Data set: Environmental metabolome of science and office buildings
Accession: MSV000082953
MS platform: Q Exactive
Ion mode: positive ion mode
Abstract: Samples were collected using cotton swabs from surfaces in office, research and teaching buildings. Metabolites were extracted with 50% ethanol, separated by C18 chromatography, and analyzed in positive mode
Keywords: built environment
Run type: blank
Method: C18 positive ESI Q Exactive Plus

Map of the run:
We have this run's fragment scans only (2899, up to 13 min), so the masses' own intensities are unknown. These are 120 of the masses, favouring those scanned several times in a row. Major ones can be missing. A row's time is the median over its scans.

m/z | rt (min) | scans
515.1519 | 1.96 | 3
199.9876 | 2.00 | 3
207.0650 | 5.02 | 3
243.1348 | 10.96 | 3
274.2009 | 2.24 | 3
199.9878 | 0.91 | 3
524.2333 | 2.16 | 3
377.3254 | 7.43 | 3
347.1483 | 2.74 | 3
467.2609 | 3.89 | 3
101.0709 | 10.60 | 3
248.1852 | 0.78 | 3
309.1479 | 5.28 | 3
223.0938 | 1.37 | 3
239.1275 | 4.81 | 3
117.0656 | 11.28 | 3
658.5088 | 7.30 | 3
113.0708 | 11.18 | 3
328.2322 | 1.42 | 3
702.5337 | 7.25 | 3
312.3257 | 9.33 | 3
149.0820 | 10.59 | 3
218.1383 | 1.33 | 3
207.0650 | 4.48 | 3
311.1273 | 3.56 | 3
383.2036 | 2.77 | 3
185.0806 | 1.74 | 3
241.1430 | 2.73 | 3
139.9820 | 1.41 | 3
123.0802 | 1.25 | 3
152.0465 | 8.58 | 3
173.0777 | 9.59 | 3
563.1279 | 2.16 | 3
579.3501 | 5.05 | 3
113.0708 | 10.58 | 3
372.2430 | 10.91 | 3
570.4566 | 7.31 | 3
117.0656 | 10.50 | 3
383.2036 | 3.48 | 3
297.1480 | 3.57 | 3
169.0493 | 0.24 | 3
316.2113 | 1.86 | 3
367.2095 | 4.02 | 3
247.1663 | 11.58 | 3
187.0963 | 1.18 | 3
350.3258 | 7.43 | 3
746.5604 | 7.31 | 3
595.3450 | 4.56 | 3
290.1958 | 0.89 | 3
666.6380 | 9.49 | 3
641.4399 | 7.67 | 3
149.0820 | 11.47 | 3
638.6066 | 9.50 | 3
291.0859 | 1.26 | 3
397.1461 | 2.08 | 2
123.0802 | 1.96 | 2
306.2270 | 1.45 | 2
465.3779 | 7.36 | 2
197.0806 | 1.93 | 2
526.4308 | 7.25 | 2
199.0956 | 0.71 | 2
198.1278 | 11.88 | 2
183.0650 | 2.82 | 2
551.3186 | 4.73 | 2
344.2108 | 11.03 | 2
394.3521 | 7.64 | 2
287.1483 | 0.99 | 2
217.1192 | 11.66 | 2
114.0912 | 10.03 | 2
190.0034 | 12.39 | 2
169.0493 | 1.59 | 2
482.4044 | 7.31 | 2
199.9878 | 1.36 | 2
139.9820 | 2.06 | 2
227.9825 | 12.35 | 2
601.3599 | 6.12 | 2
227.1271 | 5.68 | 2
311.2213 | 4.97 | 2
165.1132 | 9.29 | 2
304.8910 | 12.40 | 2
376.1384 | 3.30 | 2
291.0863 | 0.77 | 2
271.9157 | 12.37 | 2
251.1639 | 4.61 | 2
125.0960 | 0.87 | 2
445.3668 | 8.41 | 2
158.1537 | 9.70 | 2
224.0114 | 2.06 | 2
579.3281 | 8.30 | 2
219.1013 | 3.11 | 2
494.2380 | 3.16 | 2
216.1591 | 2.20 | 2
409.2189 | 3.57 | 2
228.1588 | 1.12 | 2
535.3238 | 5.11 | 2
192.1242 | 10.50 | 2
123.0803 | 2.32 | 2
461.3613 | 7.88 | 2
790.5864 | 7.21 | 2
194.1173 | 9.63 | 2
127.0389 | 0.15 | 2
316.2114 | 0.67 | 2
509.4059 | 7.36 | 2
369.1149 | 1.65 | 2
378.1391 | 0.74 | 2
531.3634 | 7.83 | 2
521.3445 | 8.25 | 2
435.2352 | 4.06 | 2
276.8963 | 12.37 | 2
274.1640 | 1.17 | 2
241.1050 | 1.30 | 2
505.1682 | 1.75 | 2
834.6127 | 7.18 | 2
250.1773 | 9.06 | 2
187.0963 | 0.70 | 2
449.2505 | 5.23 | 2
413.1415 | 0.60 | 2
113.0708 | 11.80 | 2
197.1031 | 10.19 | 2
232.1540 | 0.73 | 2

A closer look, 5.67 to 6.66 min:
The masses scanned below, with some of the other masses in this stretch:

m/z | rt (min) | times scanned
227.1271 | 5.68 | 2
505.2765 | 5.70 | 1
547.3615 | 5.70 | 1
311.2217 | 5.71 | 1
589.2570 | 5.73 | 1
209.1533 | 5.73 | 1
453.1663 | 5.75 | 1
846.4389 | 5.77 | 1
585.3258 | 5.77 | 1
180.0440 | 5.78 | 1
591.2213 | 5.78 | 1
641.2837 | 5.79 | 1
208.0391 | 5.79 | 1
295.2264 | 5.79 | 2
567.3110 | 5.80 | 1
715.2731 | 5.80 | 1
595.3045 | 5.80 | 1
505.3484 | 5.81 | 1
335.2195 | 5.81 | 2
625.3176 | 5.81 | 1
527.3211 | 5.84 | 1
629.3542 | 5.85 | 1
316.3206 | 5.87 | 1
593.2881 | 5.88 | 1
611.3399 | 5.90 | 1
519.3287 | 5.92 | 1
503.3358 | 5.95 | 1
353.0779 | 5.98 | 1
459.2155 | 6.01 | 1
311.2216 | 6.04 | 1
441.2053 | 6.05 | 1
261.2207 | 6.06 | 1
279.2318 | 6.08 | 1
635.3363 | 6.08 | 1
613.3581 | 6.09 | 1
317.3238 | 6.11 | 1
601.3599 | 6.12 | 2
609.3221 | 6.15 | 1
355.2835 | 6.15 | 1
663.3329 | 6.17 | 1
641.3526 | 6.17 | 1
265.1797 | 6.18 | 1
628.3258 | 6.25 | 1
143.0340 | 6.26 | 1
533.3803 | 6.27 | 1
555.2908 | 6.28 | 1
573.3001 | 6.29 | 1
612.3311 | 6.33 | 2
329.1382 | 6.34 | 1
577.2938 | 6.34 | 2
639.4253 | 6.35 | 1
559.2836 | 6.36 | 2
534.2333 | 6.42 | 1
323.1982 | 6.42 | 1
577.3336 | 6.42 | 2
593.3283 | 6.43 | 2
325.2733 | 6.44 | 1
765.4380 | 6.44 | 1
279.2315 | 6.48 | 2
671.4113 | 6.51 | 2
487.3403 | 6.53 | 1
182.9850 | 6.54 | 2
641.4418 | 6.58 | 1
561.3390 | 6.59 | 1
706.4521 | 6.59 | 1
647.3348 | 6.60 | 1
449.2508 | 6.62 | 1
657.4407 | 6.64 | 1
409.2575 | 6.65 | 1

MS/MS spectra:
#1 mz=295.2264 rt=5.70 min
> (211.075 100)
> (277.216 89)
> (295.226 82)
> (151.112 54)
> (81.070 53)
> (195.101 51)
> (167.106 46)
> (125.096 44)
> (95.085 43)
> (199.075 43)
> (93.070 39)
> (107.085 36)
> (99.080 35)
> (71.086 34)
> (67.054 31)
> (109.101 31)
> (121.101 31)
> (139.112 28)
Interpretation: Composition C18H31O3+; not identified further.

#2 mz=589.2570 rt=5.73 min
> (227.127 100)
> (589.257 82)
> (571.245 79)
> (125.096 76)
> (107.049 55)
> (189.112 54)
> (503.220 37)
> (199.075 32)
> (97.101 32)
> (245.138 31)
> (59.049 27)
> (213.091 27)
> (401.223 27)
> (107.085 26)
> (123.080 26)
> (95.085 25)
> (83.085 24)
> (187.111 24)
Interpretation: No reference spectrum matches. Candidate ion formulas, none certain: C30H41N2O8S+, score 0.71. Top candidate: [M+H]+ of C30H40N2O8S. Small ions: 125.096 C8H13O+, 107.085 C8H11+, 107.049 C7H7O+, 97.101 C7H13+, 59.049 C3H7O+.

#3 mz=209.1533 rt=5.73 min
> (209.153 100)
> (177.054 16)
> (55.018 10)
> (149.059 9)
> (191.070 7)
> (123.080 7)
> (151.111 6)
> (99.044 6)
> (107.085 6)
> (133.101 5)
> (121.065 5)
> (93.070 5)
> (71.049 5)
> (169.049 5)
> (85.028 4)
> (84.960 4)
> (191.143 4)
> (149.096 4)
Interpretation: Composition C13H21O2+; not identified further.

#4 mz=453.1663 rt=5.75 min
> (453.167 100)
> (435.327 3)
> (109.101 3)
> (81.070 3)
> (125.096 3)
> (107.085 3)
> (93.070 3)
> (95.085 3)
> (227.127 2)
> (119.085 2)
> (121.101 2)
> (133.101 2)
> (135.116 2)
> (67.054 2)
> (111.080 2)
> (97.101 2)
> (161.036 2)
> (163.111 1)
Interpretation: Ion formula probably C24H30KO6+. A better scan would help confirm this.

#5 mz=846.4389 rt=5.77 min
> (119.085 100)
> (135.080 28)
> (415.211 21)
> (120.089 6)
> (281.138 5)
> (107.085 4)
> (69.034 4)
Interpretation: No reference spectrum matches. No confident formula. Small ions: 135.080 C9H11O+, 119.085 C9H11+.

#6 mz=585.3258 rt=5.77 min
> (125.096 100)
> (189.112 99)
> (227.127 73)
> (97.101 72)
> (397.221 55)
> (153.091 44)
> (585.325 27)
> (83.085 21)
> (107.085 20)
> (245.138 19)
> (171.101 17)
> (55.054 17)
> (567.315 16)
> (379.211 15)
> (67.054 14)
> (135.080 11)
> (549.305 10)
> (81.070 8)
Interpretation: Ion formula probably C30H49O11+.

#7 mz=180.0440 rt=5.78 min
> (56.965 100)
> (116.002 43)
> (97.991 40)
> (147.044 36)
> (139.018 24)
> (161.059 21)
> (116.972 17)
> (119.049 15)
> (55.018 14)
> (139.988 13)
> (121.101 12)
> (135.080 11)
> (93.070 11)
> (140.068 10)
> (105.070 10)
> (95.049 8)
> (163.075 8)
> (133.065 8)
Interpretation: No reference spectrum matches. No confident formula. Small ions: 105.070 C8H9+, 55.018 C3H3O+.

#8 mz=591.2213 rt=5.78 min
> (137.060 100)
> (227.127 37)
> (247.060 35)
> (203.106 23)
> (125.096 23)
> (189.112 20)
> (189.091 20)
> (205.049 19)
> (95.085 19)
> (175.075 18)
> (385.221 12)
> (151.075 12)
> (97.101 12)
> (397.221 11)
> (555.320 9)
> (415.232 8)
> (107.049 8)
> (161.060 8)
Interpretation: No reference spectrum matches. Candidate ion formulas, none certain: C33H35O10+, score 0.75. Small ions: 151.075 C9H11O2+, 137.060 C8H9O2+, 125.096 C8H13O+, 97.101 C7H13+, 95.085 C7H11+.

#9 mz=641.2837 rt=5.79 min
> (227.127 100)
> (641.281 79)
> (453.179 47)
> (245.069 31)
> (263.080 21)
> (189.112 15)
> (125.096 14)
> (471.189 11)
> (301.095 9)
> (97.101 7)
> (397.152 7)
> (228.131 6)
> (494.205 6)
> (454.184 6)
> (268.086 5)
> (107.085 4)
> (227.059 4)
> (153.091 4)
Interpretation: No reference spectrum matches. No confident formula. Small ions: 125.096 C8H13O+, 97.101 C7H13+.

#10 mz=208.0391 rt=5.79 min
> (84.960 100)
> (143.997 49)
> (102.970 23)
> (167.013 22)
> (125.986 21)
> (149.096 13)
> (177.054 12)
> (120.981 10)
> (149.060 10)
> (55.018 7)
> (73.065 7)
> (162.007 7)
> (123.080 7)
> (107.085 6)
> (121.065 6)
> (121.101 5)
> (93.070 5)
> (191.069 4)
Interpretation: Probably not a sample metabolite as such: calcium adduct ion, CaC7H10N3O2+.

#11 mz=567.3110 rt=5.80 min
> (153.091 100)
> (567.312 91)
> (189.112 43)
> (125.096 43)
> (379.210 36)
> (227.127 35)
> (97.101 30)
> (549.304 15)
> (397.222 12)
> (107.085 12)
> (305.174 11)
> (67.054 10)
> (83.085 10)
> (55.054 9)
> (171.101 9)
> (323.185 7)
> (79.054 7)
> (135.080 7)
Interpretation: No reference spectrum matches. No confident formula. Small ions: 153.091 C9H13O2+, 125.096 C8H13O+, 107.085 C8H11+, 97.101 C7H13+, 67.054 C5H7+.

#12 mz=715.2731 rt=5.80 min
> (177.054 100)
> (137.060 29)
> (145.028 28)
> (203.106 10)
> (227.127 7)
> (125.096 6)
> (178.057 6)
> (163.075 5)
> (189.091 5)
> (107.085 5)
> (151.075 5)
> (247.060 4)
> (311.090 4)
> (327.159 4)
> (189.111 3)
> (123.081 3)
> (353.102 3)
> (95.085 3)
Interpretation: Ion formula probably C40H43O12+. Class: Dibenzylbutane lignans.

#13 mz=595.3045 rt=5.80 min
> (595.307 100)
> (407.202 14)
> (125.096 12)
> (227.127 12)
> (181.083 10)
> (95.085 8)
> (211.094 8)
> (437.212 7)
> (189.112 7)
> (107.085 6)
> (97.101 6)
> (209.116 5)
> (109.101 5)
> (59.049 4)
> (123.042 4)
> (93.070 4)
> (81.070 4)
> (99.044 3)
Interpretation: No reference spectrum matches. No confident formula. Small ions: 125.096 C8H13O+, 109.101 C8H13+, 107.085 C8H11+, 97.101 C7H13+, 95.085 C7H11+.

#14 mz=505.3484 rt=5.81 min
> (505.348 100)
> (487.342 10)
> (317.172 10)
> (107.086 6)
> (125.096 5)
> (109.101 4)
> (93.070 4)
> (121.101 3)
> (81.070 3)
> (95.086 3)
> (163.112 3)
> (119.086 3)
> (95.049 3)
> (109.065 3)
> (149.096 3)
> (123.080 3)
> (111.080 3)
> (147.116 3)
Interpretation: Ion formula probably C28H50NaO6+. A better scan would help confirm this.

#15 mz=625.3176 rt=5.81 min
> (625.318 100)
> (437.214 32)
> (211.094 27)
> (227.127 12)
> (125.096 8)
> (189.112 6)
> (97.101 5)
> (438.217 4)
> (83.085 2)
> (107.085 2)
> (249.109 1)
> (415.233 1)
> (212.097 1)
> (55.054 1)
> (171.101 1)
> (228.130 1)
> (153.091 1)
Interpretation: Ion formula probably C30H50NaO12+.

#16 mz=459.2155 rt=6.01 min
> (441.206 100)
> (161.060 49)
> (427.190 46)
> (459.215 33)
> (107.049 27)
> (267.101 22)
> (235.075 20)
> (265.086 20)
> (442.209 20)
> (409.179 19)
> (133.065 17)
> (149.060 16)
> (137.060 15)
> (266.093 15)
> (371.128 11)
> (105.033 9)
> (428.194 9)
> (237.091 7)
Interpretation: The ion is best explained as C29H31O5+.

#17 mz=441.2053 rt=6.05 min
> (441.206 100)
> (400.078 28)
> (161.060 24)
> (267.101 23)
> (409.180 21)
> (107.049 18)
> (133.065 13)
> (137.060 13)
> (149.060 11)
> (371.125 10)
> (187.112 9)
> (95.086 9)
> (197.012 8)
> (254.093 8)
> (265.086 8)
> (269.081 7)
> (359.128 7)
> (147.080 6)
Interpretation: Probably not a sample metabolite as such: calcium adduct ion, CaC17H39NO7S+.

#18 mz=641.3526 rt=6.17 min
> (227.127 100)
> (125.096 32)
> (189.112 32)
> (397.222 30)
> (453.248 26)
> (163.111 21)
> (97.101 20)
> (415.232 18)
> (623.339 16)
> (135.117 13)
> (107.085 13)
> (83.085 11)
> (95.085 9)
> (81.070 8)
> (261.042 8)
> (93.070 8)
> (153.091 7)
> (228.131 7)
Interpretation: Composition C33H53O12+; not identified further.

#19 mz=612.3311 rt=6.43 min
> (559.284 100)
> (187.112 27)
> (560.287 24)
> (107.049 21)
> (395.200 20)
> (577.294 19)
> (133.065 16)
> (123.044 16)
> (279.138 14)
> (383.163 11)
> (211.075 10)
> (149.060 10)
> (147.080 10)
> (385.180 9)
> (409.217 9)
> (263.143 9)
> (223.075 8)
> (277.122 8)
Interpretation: C38H46NO6+; most likely C38H42O6 as [M+NH4]+. No structure assigned.

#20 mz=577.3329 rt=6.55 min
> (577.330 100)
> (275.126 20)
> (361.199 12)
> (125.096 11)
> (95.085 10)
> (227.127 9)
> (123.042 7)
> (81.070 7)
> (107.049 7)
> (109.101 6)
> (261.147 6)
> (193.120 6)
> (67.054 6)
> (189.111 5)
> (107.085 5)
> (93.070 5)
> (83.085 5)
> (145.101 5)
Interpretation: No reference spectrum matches. No confident formula. Small ions: 125.096 C8H13O+, 109.101 C8H13+, 107.049 C7H7O+, 95.085 C7H11+, 81.070 C6H9+.

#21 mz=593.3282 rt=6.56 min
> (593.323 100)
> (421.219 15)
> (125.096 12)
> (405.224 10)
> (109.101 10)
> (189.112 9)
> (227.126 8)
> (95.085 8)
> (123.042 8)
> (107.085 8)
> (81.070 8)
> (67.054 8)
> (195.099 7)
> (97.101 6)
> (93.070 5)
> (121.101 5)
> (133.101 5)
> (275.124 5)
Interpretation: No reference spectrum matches. Candidate ion formulas, none certain: C30H50NaO10+, score 0.19. Small ions: 125.096 C8H13O+, 109.101 C8H13+, 107.085 C8H11+, 95.085 C7H11+, 81.070 C6H9+.

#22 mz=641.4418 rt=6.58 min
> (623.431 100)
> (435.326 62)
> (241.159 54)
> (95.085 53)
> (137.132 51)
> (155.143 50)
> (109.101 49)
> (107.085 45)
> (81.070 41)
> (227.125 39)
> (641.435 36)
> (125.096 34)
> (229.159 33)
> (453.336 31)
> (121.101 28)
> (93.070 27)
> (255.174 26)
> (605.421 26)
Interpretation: Ion formula probably C39H61O7+. This ion alone may not settle the call.

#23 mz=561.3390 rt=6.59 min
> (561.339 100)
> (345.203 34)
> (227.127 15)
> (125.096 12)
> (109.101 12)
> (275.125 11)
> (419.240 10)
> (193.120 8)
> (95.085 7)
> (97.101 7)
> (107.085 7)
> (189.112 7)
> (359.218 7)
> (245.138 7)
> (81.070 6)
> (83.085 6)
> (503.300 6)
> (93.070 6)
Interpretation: Ion formula probably C30H50NaO8+.

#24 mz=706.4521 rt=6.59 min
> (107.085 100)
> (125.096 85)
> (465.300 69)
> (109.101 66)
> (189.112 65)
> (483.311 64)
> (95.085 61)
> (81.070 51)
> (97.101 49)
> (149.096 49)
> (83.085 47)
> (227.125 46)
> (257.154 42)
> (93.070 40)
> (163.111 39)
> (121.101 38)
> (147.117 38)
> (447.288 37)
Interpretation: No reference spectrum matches. No confident formula. Small ions: 125.096 C8H13O+, 109.101 C8H13+, 107.085 C8H11+, 95.085 C7H11+, 81.070 C6H9+.

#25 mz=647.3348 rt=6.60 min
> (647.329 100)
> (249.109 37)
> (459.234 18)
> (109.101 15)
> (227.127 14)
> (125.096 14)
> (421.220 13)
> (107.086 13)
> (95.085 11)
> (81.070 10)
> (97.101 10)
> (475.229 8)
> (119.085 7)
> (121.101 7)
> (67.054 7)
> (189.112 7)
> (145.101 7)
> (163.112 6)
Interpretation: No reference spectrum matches. No confident formula. Small ions: 125.096 C8H13O+, 109.101 C8H13+, 107.086 C8H11+, 95.085 C7H11+, 81.070 C6H9+.

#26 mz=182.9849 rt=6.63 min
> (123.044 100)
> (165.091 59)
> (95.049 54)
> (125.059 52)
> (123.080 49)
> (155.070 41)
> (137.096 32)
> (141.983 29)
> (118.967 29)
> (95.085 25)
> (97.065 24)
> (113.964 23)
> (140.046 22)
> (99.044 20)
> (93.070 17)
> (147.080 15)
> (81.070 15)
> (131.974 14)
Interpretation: Reads as inorganic or metal-containing ion. A better scan would help confirm this.

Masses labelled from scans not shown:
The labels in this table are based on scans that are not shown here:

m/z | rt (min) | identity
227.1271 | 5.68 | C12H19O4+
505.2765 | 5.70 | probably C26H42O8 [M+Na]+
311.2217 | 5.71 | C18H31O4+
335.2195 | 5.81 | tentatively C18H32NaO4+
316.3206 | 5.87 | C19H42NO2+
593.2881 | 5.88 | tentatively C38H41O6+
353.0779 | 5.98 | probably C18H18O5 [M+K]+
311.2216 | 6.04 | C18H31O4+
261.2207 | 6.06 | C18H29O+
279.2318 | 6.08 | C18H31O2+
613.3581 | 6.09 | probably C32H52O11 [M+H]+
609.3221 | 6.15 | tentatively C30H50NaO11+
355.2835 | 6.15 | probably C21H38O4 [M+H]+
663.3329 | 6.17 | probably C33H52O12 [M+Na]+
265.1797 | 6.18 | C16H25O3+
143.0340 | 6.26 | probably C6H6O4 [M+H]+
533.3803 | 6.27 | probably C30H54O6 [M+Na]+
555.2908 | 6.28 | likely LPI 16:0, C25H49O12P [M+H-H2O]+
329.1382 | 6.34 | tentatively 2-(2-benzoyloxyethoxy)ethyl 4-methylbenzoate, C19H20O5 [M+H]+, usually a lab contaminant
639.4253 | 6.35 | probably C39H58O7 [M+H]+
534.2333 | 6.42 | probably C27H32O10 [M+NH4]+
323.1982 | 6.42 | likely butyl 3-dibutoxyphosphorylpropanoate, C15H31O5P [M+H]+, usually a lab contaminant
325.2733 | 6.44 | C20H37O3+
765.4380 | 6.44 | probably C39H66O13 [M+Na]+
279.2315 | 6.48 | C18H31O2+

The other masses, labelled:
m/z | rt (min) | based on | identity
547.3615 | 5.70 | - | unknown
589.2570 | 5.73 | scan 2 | unknown
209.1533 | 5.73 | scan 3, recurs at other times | C13H21O2+ (perhaps background, or a peak's tail)
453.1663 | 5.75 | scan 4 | tentatively C24H30KO6+
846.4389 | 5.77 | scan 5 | unknown
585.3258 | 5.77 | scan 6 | tentatively C30H49O11+
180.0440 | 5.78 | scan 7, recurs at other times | unknown (perhaps background, or a peak's tail)
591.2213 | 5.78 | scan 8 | unknown
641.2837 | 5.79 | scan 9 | unknown
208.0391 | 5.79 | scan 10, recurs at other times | probably a calcium adduct ion (perhaps background, or a peak's tail)
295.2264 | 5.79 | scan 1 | C18H31O3+
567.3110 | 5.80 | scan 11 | unknown
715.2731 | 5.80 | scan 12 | tentatively C40H43O12+
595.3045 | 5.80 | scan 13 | unknown
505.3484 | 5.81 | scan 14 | tentatively C28H50NaO6+
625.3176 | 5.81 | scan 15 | tentatively C30H50NaO12+
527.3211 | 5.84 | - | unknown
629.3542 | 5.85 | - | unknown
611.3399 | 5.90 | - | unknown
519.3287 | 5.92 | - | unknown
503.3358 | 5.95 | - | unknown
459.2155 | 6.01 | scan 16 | C29H31O5+
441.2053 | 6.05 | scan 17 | probably a calcium adduct ion
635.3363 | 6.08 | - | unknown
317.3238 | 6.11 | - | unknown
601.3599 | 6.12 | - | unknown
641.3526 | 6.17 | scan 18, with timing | probably [M+H]+ of the molecule that gives 663.3329 (C33H52O12)
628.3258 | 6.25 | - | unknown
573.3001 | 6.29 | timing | probably [M+H]+ of the molecule that gives 555.2908 (likely LPI 16:0)
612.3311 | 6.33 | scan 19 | probably C38H42O6 [M+NH4]+
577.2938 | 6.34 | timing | probably [M+H-H2O]+ of the molecule that gives 612.3311 (C38H42O6)
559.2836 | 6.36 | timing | probably [M+H-2H2O]+ of the molecule that gives 612.3311 (C38H42O6)
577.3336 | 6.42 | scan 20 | unknown
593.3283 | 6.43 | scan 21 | unknown
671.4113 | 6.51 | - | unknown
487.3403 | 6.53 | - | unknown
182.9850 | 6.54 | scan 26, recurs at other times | probably an inorganic or metal-containing ion (perhaps background, or a peak's tail)
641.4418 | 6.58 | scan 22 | tentatively C39H61O7+
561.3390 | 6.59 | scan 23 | tentatively C30H50NaO8+
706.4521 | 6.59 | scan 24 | unknown
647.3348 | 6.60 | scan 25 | unknown
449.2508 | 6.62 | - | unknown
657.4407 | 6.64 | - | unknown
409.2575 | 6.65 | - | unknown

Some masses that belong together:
- At 6.17 min, 2 masses probably come from one molecule, C33H52O12: 663.3329 [M+Na]+ and 641.3526 [M+H]+.
- At 6.28 min, 2 masses probably come from one molecule, likely LPI 16:0 (C25H49O12P): 555.2908 [M+H-H2O]+ and 573.3001 [M+H]+.
- At 6.33 min, 3 masses probably come from one molecule, C38H42O6: 612.3311 [M+NH4]+, 577.2938 [M+H-H2O]+ and 559.2836 [M+H-2H2O]+.